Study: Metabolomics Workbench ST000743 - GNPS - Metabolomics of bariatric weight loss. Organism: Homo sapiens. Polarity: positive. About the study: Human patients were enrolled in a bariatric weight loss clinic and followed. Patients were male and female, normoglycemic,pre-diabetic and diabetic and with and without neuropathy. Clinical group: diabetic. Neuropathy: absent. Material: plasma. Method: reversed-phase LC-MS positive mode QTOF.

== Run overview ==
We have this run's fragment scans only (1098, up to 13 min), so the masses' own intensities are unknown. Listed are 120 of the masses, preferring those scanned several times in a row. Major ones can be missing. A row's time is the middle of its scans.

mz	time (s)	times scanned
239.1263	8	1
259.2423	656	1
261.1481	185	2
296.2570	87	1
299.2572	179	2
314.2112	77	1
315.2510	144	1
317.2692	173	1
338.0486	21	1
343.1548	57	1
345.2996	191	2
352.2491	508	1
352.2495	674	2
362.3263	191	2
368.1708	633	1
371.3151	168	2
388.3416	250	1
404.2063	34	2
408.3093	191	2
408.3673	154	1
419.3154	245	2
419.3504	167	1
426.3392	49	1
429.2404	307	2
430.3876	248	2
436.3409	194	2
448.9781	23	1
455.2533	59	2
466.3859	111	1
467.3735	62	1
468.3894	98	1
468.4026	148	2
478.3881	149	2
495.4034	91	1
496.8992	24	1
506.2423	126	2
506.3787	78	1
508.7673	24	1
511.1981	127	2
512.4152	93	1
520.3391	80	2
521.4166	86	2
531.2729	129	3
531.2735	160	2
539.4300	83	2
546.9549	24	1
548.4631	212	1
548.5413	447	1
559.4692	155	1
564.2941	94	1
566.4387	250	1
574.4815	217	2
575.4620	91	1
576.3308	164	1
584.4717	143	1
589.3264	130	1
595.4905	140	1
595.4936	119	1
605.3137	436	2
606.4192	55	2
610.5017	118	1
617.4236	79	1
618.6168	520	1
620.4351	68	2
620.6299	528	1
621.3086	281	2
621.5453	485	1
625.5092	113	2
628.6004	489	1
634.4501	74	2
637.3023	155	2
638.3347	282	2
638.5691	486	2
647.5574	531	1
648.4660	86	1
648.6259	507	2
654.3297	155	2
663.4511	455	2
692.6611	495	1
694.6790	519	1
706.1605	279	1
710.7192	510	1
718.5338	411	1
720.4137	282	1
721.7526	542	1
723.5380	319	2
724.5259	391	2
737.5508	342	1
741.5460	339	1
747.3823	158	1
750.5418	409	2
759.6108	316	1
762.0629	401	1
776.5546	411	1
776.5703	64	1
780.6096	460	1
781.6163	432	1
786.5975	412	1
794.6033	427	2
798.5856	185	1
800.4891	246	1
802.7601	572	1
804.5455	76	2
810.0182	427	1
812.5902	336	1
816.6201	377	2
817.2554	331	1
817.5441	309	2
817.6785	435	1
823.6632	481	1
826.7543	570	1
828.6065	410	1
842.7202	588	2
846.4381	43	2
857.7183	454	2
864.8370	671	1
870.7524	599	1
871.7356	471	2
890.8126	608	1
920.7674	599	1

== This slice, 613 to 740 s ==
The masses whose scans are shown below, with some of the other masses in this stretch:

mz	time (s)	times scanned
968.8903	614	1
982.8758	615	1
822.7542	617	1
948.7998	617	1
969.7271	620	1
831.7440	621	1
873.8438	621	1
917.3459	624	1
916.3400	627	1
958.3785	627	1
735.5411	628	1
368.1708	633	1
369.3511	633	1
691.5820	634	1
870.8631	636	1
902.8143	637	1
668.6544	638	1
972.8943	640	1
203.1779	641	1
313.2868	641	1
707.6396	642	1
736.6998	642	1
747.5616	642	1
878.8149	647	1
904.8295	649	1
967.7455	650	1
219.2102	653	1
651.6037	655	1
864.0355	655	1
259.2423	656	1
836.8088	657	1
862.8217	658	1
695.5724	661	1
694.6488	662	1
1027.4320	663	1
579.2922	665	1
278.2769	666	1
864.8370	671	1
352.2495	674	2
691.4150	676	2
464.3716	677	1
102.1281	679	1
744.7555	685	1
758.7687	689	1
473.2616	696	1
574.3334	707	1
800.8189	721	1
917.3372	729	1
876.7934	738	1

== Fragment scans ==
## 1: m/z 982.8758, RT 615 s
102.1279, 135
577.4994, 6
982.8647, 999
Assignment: Best ion formula, uncertain: C63H116NO6+. This scan alone may not settle the call.

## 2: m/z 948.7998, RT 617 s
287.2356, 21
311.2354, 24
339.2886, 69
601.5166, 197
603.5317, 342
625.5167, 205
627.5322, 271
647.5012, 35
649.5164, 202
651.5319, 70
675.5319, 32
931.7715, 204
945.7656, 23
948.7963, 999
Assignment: Lipid: TG 58:8 (C61H102O6, [M+NH4]+). Only the total of carbons and double bonds is known.
Peak assignments: m/z 948.7963 precursor | m/z 931.7715 C61H103O6+ (NH3 lost) | m/z 675.5319 C45H71O4+ | m/z 651.5319 C43H71O4+ | m/z 649.5164 C43H69O4+ | m/z 647.5012 C43H67O4+ | m/z 627.5322 C41H71O4+ | m/z 625.5167 C41H69O4+ | m/z 603.5317 C39H71O4+ | m/z 601.5166 C39H69O4+ | m/z 339.2886 C21H39O3+ | m/z 311.2354 C22H31O+ | m/z 287.2356 C20H31O+

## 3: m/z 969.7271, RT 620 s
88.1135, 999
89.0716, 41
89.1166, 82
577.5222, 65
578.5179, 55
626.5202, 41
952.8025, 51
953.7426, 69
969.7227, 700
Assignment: Comes out with scan 2, and the two masses fit one molecule, C61H102O6, as [M+NH4]+ there and [M+K]+ here. The ion is then C61H102KO6+.

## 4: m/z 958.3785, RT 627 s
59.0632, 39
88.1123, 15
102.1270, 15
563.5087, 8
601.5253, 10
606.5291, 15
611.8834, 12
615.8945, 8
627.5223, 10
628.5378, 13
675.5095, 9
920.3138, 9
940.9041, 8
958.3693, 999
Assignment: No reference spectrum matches. No confident formula. Small ions: 102.1270 C6H16N+, 88.1123 C5H14N+.

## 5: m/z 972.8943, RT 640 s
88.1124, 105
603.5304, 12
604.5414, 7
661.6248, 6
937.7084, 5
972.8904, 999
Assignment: Best ion formula, uncertain: C62H118NO6+.

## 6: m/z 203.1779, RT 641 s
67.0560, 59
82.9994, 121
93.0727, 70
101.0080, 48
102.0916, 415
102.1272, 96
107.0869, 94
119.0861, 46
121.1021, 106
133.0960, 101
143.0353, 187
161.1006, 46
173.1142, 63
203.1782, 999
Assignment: Best ion formula, uncertain: C15H23+. The call may need more than this one scan.

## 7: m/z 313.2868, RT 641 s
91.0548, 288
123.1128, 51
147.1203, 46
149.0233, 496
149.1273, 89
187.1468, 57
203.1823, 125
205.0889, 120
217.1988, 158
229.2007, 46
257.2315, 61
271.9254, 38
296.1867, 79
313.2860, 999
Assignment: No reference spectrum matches. No confident formula. Small ions: 91.0548 C7H7+.

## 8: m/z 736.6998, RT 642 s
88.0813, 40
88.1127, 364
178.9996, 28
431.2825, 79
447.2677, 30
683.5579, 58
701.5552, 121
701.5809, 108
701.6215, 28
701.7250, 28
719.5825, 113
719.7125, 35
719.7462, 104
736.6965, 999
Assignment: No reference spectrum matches. No confident formula. Small ions: 88.1127 C5H14N+.

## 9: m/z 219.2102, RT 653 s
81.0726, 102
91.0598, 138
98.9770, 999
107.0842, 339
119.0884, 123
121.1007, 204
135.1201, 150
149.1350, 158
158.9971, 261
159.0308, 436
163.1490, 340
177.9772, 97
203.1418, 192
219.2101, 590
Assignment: Best ion formula, uncertain: C16H27+. The call may need more than this one scan.

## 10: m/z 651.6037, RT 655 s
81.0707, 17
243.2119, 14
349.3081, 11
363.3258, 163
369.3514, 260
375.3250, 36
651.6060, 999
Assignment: A weak lead: CE 18:1, C45H78O2, [M+H]+.
Peak assignments: m/z 651.6060 precursor | m/z 375.3250 C25H43O2+ | m/z 369.3514 C27H45+ | m/z 363.3258 C24H43O2+ | m/z 243.2119 C18H27+ | m/z 81.0707 C6H9+

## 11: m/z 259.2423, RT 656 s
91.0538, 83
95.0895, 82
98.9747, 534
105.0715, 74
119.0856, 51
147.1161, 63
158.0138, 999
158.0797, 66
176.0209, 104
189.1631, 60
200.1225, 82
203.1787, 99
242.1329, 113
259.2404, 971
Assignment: Best ion formula, uncertain: C19H31+. This scan alone may not settle the call. Some main peaks are unassigned, so the spectrum may be mixed.

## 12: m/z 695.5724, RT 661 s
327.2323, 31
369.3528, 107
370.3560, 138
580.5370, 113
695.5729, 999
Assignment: A weak lead: CE 20:4, C47H76O2, [M+Na]+.
Peak assignments: m/z 695.5729 precursor | m/z 369.3528 C27H45+ | m/z 327.2323 C22H31O2+

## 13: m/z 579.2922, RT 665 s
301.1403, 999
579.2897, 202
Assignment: Best ion formula, uncertain: C32H44NaO8+. This scan alone may not settle the call.
Peak assignments: m/z 579.2897 precursor | m/z 301.1403 C16H22NaO4+

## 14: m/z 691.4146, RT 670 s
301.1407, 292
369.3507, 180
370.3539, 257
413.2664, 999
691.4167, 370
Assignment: Best ion formula, uncertain: C40H60NaO8+.
Peak assignments: m/z 691.4167 precursor | m/z 301.1407 C16H22NaO4+

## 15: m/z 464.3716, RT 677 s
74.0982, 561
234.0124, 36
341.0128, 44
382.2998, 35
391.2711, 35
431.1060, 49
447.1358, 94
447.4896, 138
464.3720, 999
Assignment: Best ion formula, uncertain: C28H50NO4+. This scan alone may not settle the call.

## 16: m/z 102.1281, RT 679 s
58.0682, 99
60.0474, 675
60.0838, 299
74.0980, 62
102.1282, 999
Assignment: Best ion formula, uncertain: C6H16N+.

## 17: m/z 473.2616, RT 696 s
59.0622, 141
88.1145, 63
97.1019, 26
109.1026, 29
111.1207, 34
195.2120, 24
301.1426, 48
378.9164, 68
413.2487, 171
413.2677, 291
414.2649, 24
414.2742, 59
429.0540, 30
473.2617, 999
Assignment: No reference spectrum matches. No confident formula. Small ions: 97.1019 C7H13+.

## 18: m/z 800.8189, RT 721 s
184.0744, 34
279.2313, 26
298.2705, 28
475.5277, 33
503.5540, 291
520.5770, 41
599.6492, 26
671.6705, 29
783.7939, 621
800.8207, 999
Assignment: Best ion formula, uncertain: C54H106NO2+.
Peak assignments: m/z 800.8207 precursor | m/z 783.7939 C54H103O2+ (NH3 lost) | m/z 671.6705 C46H87O2+ | m/z 599.6492 C43H83+ | m/z 503.5540 C36H71+ | m/z 279.2313 C18H31O2+

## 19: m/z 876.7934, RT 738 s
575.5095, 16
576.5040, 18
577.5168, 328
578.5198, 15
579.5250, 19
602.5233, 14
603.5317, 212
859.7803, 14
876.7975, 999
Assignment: C55H106NO6+; most likely C55H102O6 as [M+NH4]+. No structure assigned. Class: Glycerolipids.
Peak assignments: m/z 876.7975 precursor | m/z 859.7803 C55H103O6+ (NH3 lost) | m/z 603.5317 C39H71O4+ | m/z 577.5168 C37H69O4+

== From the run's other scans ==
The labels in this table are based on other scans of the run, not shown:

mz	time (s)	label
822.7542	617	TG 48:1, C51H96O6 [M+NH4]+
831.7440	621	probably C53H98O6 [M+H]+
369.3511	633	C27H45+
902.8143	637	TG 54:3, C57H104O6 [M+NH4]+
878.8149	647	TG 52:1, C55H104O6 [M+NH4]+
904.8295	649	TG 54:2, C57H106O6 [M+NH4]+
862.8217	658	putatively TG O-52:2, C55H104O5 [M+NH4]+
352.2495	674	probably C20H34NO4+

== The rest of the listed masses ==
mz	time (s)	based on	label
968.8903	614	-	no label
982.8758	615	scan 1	tentatively C63H116NO6+
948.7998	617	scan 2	TG 58:8, C61H102O6 [M+NH4]+
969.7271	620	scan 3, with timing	probably [M+K]+ of the molecule that gives 948.7998 (TG 58:8)
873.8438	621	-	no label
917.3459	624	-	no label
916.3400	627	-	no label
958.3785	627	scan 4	no label
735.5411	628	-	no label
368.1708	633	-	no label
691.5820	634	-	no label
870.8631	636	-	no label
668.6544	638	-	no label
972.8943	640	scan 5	tentatively C62H118NO6+
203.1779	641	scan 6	tentatively C15H23+
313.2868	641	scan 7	no label
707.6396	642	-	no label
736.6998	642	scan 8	no label
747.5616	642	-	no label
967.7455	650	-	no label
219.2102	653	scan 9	tentatively C16H27+
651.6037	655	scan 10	tentatively CE 18:1, C45H78O2 [M+H]+
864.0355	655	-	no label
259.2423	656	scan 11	tentatively C19H31+ (the spectrum may be mixed)
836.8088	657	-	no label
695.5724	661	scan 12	tentatively CE 20:4, C47H76O2 [M+Na]+
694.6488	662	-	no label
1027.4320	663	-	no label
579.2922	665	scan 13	tentatively C32H44NaO8+
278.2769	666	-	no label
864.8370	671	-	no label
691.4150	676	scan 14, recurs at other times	tentatively C40H60NaO8+ (perhaps background, or a peak's tail)
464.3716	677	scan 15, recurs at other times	tentatively C28H50NO4+ (perhaps background, or a peak's tail)
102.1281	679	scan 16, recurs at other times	tentatively C6H16N+ (perhaps background, or a peak's tail)
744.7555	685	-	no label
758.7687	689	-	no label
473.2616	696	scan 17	no label
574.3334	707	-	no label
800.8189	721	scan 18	tentatively C54H106NO2+
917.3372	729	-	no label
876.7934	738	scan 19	probably C55H102O6 [M+NH4]+

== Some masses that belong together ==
- At 617 s, 2 masses probably come from one molecule, TG 58:8 (C61H102O6): 948.7998 [M+NH4]+ and 969.7271 [M+K]+.